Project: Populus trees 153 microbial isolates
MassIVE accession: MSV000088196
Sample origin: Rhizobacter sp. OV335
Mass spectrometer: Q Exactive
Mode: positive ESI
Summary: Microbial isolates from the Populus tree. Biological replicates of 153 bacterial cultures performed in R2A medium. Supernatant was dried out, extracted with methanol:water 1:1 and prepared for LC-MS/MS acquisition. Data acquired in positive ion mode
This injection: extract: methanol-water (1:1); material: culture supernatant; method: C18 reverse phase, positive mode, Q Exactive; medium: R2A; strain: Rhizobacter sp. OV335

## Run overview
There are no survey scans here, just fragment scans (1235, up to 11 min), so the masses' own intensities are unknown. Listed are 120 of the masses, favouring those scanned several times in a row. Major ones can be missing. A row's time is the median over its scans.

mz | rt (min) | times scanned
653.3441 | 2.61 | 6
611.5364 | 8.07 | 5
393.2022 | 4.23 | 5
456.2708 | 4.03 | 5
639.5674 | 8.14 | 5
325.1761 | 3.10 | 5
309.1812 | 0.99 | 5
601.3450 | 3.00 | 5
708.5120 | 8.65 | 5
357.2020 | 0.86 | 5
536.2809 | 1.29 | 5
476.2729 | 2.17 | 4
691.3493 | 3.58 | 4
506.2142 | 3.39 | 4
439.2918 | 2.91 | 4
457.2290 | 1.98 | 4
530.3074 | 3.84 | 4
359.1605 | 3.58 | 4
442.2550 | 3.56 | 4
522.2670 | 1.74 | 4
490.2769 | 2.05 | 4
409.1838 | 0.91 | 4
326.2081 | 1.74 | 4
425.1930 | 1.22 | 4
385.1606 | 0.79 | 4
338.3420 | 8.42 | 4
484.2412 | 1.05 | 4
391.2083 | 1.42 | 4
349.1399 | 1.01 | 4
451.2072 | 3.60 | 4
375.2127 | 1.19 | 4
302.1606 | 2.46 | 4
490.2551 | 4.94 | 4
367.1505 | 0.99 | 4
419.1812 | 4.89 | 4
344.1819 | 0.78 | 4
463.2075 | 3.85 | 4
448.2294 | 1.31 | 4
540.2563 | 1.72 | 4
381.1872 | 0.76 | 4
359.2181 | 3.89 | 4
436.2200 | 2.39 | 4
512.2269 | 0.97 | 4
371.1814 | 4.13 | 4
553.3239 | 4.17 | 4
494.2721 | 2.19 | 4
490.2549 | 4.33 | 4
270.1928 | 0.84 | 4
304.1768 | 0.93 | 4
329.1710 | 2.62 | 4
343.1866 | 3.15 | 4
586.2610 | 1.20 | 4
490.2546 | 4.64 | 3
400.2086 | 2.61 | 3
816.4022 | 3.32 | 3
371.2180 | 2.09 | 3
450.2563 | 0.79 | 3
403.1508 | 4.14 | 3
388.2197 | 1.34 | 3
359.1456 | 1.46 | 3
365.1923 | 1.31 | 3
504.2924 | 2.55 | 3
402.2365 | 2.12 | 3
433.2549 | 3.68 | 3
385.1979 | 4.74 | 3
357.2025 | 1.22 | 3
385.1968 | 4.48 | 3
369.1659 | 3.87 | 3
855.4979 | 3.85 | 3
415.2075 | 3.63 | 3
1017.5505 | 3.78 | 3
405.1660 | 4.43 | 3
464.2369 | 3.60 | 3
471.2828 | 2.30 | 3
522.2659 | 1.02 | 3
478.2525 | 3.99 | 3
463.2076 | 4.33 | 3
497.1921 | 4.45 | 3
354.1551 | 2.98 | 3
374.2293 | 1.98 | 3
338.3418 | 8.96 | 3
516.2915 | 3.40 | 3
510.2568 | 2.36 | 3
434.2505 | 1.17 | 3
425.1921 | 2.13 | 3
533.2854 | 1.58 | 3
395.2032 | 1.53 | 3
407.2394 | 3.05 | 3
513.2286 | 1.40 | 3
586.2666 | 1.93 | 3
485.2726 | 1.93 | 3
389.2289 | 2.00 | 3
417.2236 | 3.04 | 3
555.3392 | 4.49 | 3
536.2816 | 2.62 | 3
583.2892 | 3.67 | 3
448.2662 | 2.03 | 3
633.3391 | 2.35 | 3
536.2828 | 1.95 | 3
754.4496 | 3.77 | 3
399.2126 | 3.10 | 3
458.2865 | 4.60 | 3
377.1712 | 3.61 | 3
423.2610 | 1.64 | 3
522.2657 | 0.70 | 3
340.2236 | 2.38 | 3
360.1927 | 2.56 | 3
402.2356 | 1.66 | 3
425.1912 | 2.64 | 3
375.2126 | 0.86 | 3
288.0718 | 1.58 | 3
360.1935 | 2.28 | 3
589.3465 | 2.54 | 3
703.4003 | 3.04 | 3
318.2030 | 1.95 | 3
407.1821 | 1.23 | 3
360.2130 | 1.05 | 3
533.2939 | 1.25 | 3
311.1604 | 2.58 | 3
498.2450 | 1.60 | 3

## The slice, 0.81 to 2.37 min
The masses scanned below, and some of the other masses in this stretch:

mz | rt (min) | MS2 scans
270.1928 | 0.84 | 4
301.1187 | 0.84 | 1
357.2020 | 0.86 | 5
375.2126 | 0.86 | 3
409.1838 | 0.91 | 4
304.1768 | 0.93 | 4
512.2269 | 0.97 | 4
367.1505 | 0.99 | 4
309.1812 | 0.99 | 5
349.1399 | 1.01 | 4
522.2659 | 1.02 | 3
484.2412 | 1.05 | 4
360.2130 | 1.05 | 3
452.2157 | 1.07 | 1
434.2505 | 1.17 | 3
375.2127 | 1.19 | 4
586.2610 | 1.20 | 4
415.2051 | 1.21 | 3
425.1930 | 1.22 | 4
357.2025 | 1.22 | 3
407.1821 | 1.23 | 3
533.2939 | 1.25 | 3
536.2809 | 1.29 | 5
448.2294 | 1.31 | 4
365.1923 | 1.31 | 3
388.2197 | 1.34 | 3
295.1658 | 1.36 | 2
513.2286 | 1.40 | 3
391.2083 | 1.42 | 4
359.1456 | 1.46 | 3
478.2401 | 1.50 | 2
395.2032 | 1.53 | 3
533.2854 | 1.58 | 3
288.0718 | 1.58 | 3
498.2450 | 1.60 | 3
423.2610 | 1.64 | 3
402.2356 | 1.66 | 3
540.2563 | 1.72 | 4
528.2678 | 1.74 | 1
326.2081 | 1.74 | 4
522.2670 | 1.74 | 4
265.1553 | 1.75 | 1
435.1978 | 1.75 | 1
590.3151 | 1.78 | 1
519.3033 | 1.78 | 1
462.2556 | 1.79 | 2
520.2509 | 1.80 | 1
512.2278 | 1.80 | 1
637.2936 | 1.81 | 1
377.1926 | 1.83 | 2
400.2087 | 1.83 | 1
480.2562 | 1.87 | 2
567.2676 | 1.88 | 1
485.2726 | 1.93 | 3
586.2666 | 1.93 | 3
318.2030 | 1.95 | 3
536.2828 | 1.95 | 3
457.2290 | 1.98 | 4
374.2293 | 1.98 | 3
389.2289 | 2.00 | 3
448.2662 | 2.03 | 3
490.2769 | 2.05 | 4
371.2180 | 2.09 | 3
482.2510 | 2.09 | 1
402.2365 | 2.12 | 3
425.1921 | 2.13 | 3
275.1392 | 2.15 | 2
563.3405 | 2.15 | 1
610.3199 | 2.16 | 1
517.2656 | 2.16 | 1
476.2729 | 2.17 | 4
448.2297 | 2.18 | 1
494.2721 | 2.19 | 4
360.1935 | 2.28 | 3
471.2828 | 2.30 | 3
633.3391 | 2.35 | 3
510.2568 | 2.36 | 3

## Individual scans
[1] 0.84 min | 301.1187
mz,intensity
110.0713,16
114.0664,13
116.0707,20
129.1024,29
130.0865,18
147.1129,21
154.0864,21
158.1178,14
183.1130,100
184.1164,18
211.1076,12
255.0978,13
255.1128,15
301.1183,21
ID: Composition C16H17N2O4+; not identified further. A better scan would help confirm this.

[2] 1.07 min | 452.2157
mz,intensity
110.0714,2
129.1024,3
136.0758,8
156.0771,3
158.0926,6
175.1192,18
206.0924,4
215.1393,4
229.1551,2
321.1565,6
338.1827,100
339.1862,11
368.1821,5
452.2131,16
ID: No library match. Ranked ion formulas (unconfirmed): C21H26N9O3+, score 0.17; C20H30N5O7+, score 0.12. By mass alone: 158.0926 C6H12N3O2+, 136.0758 C8H10NO+.

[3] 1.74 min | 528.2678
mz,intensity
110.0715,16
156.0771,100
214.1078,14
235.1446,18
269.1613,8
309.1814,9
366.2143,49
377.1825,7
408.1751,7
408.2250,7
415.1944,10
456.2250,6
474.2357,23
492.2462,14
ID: Ion C23H38N5O9+, likely [M+H]+ of C23H37N5O9; structure open. Confidence 0.80.
Fragment ions: 110.0715 C5H8N3+; 156.0771 C6H10N3O2+; 214.1078 C10H16NO4+; 235.1446 C13H19N2O2+; 269.1613 C12H21N4O3+; 309.1814 C16H25N2O4+; 366.2143 C17H28N5O4+ loss of C6H10O5; 408.2250 C19H30N5O5+ loss of C4H8O4; 415.1944 C18H29N3O8+•; 474.2357 C23H32N5O6+ loss of 3 H2O; 492.2462 C23H34N5O7+ loss of 2 H2O

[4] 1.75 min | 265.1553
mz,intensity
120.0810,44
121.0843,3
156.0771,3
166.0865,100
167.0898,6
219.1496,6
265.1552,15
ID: [M+H]+ of C14H20N2O3; a weak lead is 2-(5-aminopentanoylamino)-3-phenylpropanoic acid, NCCCCC(=O)NC(Cc1ccccc1)C(=O)O or something close to it. Confidence 0.51. Likely class: Carboxylic acids and derivatives.
Fragment ions: 166.0865 C9H12NO2+ loss of C5H9NO; 219.1496 C13H19N2O+ loss of CH2O2; 265.1552 precursor
Chance of each structure for C14H20N2O3 [M+H]+: 0.13 2-(5-aminopentanoylamino)-3-phenylpropanoic acid, NCCCCC(=O)NC(Cc1ccccc1)C(=O)O; 0.11 2-(4-aminopentanoylamino)-3-phenylpropanoic acid, CC(N)CCC(=O)NC(Cc1ccccc1)C(=O)O; 0.04 2-[(4-amino-2-methylbutanoyl)amino]-3-phenylpropanoic acid, CC(CCN)C(=O)NC(Cc1ccccc1)C(=O)O; 0.72 not listed

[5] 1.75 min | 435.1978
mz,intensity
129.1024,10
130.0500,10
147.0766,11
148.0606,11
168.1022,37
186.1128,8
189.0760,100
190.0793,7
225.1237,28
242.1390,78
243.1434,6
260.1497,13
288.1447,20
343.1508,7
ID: Ion C18H31N2O10+, likely [M+H]+ of C18H30N2O10; structure open. Confidence 0.87.
Fragment ions: 130.0500 C5H8NO3+; 147.0766 C5H11N2O3+; 148.0606 C5H10NO4+; 168.1022 C9H14NO2+; 186.1128 C9H16NO3+; 189.0760 C8H13O5+; 225.1237 C11H17N2O3+; 242.1390 C12H20NO4+ loss of C6H11NO6; 260.1497 C12H22NO5+ loss of C6H9NO5; 288.1447 C13H22NO6+ loss of C5H9NO4; 343.1508 C15H23N2O7+ loss of C3H8O3

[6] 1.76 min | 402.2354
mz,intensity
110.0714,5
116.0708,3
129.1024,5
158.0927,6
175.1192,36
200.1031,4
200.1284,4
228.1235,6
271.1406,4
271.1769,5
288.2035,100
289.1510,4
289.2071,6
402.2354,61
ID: Ion formula probably C17H32N5O6+. A better scan would help confirm this. Confidence 0.80.
Fragment ions: 110.0714 C5H8N3+; 158.0927 C6H12N3O2+; 175.1192 C6H15N4O2+; 200.1284 C10H18NO3+; 228.1235 C11H18NO4+ loss of C6H14N4O2; 271.1769 C12H23N4O3+ loss of C5H9NO3; 288.2035 C12H26N5O3+ loss of C5H6O3; 402.2354 precursor

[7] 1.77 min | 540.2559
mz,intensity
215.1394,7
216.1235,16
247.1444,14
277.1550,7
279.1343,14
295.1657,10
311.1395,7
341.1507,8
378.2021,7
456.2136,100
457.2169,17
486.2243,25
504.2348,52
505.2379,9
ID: Ion formula probably C25H38N3O10+. Confidence 0.53.
Fragment ions: 215.1394 C10H19N2O3+; 216.1235 C10H18NO4+; 247.1444 C14H19N2O2+; 277.1550 C15H21N2O3+; 279.1343 C14H19N2O4+; 295.1657 C15H23N2O4+; 378.2021 C19H28N3O5+ loss of C6H10O5; 456.2136 C24H30N3O6+; 486.2243 C25H32N3O7+ loss of 3 H2O; 504.2348 C25H34N3O8+ loss of 2 H2O

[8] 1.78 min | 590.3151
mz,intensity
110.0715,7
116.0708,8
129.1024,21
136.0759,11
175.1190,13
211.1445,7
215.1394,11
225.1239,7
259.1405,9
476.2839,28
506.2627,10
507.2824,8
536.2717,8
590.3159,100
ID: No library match. Formula: undetermined. By mass alone: 136.0759 C8H10NO+, 116.0708 C5H10NO2+, 110.0715 C5H8N3+. Often a marker: 136.0759 (tyrosine immonium), 110.0715 (histidine immonium); isomers are possible.

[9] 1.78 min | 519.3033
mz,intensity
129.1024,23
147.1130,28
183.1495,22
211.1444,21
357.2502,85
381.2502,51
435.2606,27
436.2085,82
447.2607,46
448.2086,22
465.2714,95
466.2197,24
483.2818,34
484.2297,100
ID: Ion C23H43N4O9+, likely [M+H]+ of C23H42N4O9; structure open. Confidence 0.91.
Fragment ions: 147.1130 C6H15N2O2+; 183.1495 C10H19N2O+; 211.1444 C11H19N2O2+; 357.2502 C17H33N4O4+ loss of C6H10O5; 381.2502 C19H33N4O4+ loss of C4H10O5; 465.2714 C23H37N4O6+ loss of 3 H2O; 483.2818 C23H39N4O7+ loss of 2 H2O

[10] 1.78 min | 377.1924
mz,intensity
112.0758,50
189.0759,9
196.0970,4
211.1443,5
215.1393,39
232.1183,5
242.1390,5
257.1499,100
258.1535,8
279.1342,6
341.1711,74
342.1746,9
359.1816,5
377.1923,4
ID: Ion C16H29N2O8+, likely [M+H]+ of C16H28N2O8; structure open. Confidence 0.77.
Fragment ions: 112.0758 C6H10NO+; 189.0759 C8H13O5+ loss of C8H16N2O3; 196.0970 C10H14NO3+ loss of C6H15NO5; 211.1443 C11H19N2O2+ loss of C5H10O6; 215.1393 C10H19N2O3+ loss of C6H10O5; 232.1183 C10H18NO5+ loss of C6H11NO3; 242.1390 C12H20NO4+ loss of C4H9NO4; 257.1499 C12H21N2O4+ loss of C4H8O4; 279.1342 C14H19N2O4+; 341.1711 C16H25N2O6+ loss of 2 H2O; 359.1816 C16H27N2O7+ loss of H2O; 377.1923 precursor

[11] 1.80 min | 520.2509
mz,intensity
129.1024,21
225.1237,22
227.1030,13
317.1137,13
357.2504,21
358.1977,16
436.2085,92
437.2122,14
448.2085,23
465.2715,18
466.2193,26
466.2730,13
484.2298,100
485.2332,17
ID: Ion formula probably C22H38N3O11+. Confidence 0.64.
Fragment ions: 225.1237 C11H17N2O3+; 227.1030 C10H15N2O4+; 358.1977 C16H28N3O6+ loss of C6H10O5; 436.2085 C21H30N3O7+; 448.2085 C22H30N3O7+; 466.2193 C22H32N3O8+ loss of 3 H2O; 484.2298 C22H34N3O9+ loss of 2 H2O

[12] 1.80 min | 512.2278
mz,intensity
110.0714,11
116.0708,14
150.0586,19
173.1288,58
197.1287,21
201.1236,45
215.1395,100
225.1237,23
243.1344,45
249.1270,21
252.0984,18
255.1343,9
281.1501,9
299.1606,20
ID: Ion C20H38N3O10S+, likely [M+H]+ of C20H37N3O10S; structure open. Confidence 0.87.
Fragment ions: 110.0714 C5H8N3+; 116.0708 C5H10NO2+; 150.0586 C5H12NO2S+; 173.1288 C8H17N2O2+; 197.1287 C10H17N2O2+; 201.1236 C9H17N2O3+; 215.1395 C10H19N2O3+; 225.1237 C11H17N2O3+; 243.1344 C11H19N2O4+; 252.0984 C11H14N3O4+; 255.1343 C12H19N2O4+; 281.1501 C14H21N2O4+; 299.1606 C14H23N2O5+

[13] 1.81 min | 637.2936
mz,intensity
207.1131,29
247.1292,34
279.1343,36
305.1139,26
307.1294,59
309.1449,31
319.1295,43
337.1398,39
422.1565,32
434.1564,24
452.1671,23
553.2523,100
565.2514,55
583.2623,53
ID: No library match. Formula: undetermined. Precursor loses 3 H2O to 583.2623.

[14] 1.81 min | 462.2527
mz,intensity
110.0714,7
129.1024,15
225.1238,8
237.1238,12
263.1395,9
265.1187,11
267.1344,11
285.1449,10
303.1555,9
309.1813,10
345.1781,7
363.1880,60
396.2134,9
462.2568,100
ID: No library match. Formula: undetermined. By mass alone: 110.0714 C5H8N3+.

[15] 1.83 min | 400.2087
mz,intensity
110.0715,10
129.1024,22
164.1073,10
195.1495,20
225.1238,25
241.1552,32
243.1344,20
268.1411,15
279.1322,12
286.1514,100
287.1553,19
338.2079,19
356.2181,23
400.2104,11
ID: Ion formula probably C18H30N3O7+. Confidence 0.51.
Fragment ions: 110.0715 C5H8N3+; 164.1073 C10H14NO+; 195.1495 C11H19N2O+; 225.1238 C11H17N2O3+ loss of C7H13NO4; 241.1552 C12H21N2O3+ loss of C6H9NO4; 243.1344 C11H19N2O4+ loss of C7H11NO3; 268.1411 C13H20N2O4+•; 286.1514 C13H22N2O5+•; 338.2079 C17H28N3O4+ loss of CH2O3; 356.2181 C17H30N3O5+ loss of CO2; 400.2104 precursor

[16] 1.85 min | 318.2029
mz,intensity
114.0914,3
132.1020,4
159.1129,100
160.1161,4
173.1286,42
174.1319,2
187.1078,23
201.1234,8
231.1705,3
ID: Ion C14H28N3O5+, likely [M+H]+ of C14H27N3O5; structure open. Confidence 1.00. Likely class: Carboxylic acids and derivatives.
Fragment ions: 132.1020 C6H14NO2+ loss of C8H14N2O3; 159.1129 C7H15N2O2+ loss of C7H13NO3; 173.1286 C8H17N2O2+ loss of C6H11NO3; 187.1078 C8H15N2O3+ loss of C6H13NO2; 201.1234 C9H17N2O3+ loss of C5H11NO2
Chance of each structure for C14H27N3O5 [M+H]+: 0.25 Ser-Val-Leu, CC(C)CC(NC(=O)C(NC(=O)C(N)CO)C(C)C)C(=O)O; 0.12 Ser-Val-Ile, CCC(C)C(NC(=O)C(NC(=O)C(N)CO)C(C)C)C(=O)O; 0.63 not listed

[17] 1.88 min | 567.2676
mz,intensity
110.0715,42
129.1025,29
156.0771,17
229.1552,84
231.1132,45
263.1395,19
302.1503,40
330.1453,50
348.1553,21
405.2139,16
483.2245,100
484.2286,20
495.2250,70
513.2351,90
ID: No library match. Formula: undetermined. Precursor loses 3 H2O to 513.2351, C6H10O5 to 405.2139. By mass alone: 156.0771 C6H10N3O2+, 110.0715 C5H8N3+. Often a marker: 110.0715 (histidine immonium); isomers are possible.

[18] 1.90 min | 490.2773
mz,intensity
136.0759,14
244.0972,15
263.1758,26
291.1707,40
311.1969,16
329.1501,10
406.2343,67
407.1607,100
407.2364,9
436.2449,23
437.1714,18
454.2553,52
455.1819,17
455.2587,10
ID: Ion formula probably C22H40N3O9+. A better scan would help confirm this. Confidence 0.72.
Fragment ions: 136.0759 C8H10NO+; 244.0972 C14H14NO3+; 263.1758 C15H23N2O2+; 311.1969 C16H27N2O4+ loss of C6H13NO5; 406.2343 C21H32N3O5+; 436.2449 C22H34N3O6+ loss of 3 H2O; 454.2553 C22H36N3O7+ loss of 2 H2O

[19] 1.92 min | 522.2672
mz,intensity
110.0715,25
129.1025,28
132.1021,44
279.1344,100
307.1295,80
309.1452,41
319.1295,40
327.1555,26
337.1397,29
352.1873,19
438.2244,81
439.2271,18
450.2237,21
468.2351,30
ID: Ion formula probably C23H36N7O7+. This ion alone may not settle the call. Confidence 0.60.
Fragment ions: 110.0715 C5H8N3+; 132.1021 C6H14NO2+; 307.1295 C15H19N2O5+; 309.1452 C15H21N2O5+; 319.1295 C16H19N2O5+; 337.1397 C16H21N2O6+ loss of C7H15N5O; 352.1873 C17H26N3O5+ loss of C6H10N4O2; 468.2351 C23H30N7O4+ loss of 3 H2O

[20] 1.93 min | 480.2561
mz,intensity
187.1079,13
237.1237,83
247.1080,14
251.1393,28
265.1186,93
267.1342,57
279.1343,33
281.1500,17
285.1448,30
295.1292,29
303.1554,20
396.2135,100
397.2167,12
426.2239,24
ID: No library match. Formula: undetermined. Precursor loses 3 H2O to 426.2239.

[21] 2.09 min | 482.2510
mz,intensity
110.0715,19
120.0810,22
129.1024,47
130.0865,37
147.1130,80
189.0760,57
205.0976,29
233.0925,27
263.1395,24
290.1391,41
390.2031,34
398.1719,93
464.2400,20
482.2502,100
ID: Ion formula probably C23H36N3O8+. Confidence 0.56.
Fragment ions: 110.0715 C5H8N3+; 130.0865 C6H12NO2+; 147.1130 C6H15N2O2+; 189.0760 C8H13O5+; 205.0976 C11H13N2O2+; 233.0925 C12H13N2O3+; 263.1395 C14H19N2O3+; 290.1391 C16H20NO4+ loss of C7H16N2O4; 390.2031 C20H28N3O5+ loss of C3H8O3; 398.1719 C21H24N3O5+; 464.2400 C23H34N3O7+ loss of H2O; 482.2502 precursor

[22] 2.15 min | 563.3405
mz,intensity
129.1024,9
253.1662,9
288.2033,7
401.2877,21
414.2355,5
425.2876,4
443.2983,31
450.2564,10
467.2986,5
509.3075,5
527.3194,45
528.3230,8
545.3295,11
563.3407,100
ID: Ion C24H47N6O9+, likely [M+H]+ of C24H46N6O9; structure open. Confidence 0.87.
Fragment ions: 253.1662 C12H21N4O2+; 288.2033 C12H26N5O3+; 401.2877 C18H37N6O4+ loss of C6H10O5; 414.2355 C18H32N5O6+ loss of C6H15NO3; 450.2564 C18H36N5O8+ loss of C6H11NO; 467.2986 C22H39N6O5+; 509.3075 C24H41N6O6+ loss of 3 H2O; 527.3194 C24H43N6O7+ loss of 2 H2O; 545.3295 C24H45N6O8+ loss of H2O; 563.3407 precursor

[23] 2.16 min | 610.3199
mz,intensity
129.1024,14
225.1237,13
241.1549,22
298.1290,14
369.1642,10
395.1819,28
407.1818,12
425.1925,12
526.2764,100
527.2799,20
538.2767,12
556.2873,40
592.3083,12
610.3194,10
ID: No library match. Formula: undetermined. Precursor loses H2O to 592.3083, 3 H2O to 556.2873.

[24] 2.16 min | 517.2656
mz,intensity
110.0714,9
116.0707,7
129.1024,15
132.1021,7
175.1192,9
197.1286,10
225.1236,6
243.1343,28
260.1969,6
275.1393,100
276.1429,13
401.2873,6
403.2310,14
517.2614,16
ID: Ion formula probably C26H37N4O7+. Confidence 0.81.
Fragment ions: 110.0714 C5H8N3+; 116.0707 C5H10NO2+; 132.1021 C6H14NO2+; 175.1192 C6H15N4O2+; 197.1286 C10H17N2O2+; 225.1236 C11H17N2O3+; 243.1343 C11H19N2O4+; 260.1969 C12H26N3O3+; 275.1393 C15H19N2O3+; 403.2310 C18H33N3O7+•; 517.2614 precursor

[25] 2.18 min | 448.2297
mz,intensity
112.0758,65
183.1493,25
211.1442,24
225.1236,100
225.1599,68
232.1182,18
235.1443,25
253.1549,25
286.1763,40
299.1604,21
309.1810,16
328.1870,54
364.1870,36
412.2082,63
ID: Ion C19H34N3O9+, likely [M+H]+ of C19H33N3O9; structure open. Confidence 0.81.
Fragment ions: 112.0758 C6H10NO+; 183.1493 C10H19N2O+; 211.1442 C11H19N2O2+; 225.1236 C11H17N2O3+; 225.1599 C12H21N2O2+; 232.1182 C10H18NO5+; 235.1443 C13H19N2O2+; 253.1549 C13H21N2O3+ loss of C6H13NO6; 286.1763 C13H24N3O4+ loss of C6H10O5; 299.1604 C14H23N2O5+ loss of C5H11NO4; 309.1810 C16H25N2O4+ loss of C3H9NO5; 328.1870 C15H26N3O5+ loss of C4H8O4; 364.1870 C18H26N3O5+; 412.2082 C19H30N3O7+ loss of 2 H2O

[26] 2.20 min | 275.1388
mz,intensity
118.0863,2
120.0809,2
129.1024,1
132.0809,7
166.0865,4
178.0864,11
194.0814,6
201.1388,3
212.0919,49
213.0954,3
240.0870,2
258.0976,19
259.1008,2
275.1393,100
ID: Ion formula probably C15H19N2O3+. A better scan would help confirm this.

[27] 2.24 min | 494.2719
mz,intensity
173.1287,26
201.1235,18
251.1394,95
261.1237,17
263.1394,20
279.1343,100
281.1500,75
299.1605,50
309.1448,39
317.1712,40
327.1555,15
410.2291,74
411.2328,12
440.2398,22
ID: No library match. Formula: undetermined. Precursor loses 3 H2O to 440.2398. By mass alone: 173.1287 C8H17N2O2+.

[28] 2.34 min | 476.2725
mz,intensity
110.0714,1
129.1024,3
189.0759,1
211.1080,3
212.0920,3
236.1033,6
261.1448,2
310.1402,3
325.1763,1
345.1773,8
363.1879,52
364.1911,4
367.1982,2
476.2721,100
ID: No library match. Formula: undetermined.

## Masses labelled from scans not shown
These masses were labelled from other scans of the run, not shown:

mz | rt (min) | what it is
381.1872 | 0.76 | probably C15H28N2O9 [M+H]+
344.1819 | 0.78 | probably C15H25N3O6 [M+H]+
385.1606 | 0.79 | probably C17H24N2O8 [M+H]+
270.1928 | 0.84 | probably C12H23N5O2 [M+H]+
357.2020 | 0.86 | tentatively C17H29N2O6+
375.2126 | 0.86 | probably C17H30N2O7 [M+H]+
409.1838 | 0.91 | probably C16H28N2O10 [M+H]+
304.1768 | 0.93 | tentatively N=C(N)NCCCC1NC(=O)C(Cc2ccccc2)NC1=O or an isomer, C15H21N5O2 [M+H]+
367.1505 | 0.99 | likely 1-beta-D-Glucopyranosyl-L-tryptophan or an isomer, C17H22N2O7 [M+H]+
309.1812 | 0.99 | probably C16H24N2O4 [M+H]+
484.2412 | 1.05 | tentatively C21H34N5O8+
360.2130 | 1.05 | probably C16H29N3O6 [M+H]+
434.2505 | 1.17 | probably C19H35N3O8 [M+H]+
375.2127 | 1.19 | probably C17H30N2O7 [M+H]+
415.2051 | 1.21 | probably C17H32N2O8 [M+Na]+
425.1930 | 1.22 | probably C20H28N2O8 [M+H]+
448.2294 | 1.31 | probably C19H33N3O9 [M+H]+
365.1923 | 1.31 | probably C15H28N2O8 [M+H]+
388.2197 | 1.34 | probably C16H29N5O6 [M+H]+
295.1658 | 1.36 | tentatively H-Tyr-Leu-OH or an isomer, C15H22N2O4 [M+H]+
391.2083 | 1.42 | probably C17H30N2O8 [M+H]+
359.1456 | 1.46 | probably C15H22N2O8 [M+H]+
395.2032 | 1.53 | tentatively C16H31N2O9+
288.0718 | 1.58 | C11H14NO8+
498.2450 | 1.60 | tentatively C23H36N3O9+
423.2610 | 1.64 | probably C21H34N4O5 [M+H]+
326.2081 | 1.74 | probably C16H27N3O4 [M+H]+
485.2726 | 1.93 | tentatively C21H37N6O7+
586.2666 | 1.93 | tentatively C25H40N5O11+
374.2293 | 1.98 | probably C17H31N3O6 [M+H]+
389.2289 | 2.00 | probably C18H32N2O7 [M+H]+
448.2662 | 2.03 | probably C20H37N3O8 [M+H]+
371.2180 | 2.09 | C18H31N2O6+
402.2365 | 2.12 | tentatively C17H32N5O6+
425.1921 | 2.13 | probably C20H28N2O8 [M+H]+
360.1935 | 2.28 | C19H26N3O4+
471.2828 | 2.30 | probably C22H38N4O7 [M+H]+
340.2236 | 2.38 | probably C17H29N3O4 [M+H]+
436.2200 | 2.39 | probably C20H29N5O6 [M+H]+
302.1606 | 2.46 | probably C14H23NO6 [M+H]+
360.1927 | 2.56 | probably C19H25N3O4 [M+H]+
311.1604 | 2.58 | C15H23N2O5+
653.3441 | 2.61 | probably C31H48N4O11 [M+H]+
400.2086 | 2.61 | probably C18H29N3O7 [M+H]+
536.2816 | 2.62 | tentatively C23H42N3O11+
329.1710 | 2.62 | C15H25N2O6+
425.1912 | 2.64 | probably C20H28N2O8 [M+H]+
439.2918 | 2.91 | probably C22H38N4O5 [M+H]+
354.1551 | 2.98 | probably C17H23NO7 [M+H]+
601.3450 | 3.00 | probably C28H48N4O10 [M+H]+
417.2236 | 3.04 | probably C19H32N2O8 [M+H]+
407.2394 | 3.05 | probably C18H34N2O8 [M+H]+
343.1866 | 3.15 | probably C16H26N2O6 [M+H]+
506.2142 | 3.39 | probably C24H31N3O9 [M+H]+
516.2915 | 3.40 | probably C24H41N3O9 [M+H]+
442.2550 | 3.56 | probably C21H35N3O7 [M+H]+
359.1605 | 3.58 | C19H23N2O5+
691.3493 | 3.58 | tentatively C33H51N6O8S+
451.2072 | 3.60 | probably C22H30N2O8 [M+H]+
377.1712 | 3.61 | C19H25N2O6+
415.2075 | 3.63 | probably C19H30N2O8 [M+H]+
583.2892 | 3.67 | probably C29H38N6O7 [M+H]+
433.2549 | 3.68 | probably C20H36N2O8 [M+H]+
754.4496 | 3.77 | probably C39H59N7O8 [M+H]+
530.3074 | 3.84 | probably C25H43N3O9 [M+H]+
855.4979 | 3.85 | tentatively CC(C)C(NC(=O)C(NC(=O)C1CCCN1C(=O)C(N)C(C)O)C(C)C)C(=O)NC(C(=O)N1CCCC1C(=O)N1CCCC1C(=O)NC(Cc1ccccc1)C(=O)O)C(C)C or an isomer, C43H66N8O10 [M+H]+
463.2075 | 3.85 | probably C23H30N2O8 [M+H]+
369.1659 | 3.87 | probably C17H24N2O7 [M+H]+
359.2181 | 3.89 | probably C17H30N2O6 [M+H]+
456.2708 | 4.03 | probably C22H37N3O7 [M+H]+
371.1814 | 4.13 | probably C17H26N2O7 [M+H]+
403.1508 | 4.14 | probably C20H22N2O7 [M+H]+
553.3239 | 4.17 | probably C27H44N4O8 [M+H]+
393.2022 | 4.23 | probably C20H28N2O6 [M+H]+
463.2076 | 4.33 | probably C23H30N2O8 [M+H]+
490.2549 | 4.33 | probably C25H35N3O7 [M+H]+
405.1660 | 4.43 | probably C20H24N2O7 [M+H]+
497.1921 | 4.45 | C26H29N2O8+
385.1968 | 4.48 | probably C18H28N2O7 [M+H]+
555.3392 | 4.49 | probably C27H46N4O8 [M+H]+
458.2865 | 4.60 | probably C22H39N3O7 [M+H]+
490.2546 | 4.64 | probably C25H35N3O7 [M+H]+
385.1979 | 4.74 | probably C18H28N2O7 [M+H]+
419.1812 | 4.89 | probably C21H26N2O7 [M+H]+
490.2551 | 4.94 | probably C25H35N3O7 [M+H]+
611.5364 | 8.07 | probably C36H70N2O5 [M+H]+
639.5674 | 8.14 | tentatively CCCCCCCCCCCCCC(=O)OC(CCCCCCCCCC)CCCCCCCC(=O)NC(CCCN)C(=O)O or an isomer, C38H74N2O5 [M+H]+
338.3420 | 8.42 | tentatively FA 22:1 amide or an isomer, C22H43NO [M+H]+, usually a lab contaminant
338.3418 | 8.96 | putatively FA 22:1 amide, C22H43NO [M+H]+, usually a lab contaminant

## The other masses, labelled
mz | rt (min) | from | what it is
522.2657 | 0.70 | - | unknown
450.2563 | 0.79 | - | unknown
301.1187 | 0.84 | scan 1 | probably C16H17N2O4+
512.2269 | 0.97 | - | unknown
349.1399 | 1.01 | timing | probably [M+H-H2O]+ of the molecule that gives 367.1505 (likely 1-beta-D-Glucopyranosyl-L-tryptophan or an isomer)
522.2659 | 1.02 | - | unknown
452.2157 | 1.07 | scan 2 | unknown
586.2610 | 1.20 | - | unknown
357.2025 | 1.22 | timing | probably [M+H-H2O]+ of the molecule that gives 375.2127 (C17H30N2O7)
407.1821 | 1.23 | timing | probably [M+H-H2O]+ of the molecule that gives 425.1930 (C20H28N2O8)
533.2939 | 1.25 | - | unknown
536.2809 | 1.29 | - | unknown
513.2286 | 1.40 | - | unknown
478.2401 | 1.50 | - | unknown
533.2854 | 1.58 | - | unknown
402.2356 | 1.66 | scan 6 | tentatively C17H32N5O6+
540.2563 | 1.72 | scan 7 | tentatively C25H38N3O10+
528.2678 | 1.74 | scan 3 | probably C23H37N5O9 [M+H]+
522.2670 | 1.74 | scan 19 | tentatively C23H36N7O7+
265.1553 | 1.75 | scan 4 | tentatively 2-(5-aminopentanoylamino)-3-phenylpropanoic acid or an isomer, C14H20N2O3 [M+H]+
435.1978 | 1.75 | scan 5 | probably C18H30N2O10 [M+H]+
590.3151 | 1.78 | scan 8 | unknown
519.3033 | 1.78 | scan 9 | probably C23H42N4O9 [M+H]+
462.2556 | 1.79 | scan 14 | unknown
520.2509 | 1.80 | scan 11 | tentatively C22H38N3O11+
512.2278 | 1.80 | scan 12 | probably C20H37N3O10S [M+H]+
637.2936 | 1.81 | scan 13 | unknown
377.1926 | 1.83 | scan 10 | probably C16H28N2O8 [M+H]+
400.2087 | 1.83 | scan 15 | tentatively C18H30N3O7+
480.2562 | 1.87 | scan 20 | unknown
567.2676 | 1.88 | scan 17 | unknown
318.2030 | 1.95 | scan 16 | probably C14H27N3O5 [M+H]+
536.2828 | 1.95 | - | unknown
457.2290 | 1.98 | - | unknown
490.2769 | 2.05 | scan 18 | tentatively C22H40N3O9+
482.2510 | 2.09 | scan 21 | tentatively C23H36N3O8+
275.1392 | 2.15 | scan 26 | tentatively C15H19N2O3+
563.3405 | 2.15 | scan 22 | probably C24H46N6O9 [M+H]+
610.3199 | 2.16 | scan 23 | unknown
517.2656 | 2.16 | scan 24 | tentatively C26H37N4O7+
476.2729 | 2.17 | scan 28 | unknown
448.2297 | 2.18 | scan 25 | probably C19H33N3O9 [M+H]+
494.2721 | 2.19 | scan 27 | unknown
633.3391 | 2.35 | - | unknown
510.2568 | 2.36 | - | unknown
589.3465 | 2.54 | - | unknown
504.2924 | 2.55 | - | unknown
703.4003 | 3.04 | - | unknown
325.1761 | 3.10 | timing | probably [M+H-H2O]+ of the molecule that gives 343.1866 (C16H26N2O6)
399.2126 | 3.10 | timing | probably [M+H-H2O]+ of the molecule that gives 417.2236 (C19H32N2O8)
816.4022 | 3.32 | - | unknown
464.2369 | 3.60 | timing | probably [M+Na]+ of the molecule that gives 442.2550 (C21H35N3O7)
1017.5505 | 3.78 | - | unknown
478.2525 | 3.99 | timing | probably [M+Na]+ of the molecule that gives 456.2708 (C22H37N3O7)
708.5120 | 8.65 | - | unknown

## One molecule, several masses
- At 0.99 min, 2 masses probably come from one molecule, likely 1-beta-D-Glucopyranosyl-L-tryptophan or an isomer (C17H22N2O7): 367.1505 [M+H]+ and 349.1399 [M+H-H2O]+.
- At 1.19 min, 2 masses probably come from one molecule, C17H30N2O7: 375.2127 [M+H]+ and 357.2025 [M+H-H2O]+.
- At 1.22 min, 2 masses probably come from one molecule, C20H28N2O8: 425.1930 [M+H]+ and 407.1821 [M+H-H2O]+.
- At 3.04 min, 2 masses probably come from one molecule, C19H32N2O8: 417.2236 [M+H]+ and 399.2126 [M+H-H2O]+.
- At 3.15 min, 2 masses probably come from one molecule, C16H26N2O6: 343.1866 [M+H]+ and 325.1761 [M+H-H2O]+.
- At 3.56 min, 2 masses probably come from one molecule, C21H35N3O7: 442.2550 [M+H]+ and 464.2369 [M+Na]+.
- At 4.03 min, 2 masses probably come from one molecule, C22H37N3O7: 456.2708 [M+H]+ and 478.2525 [M+Na]+.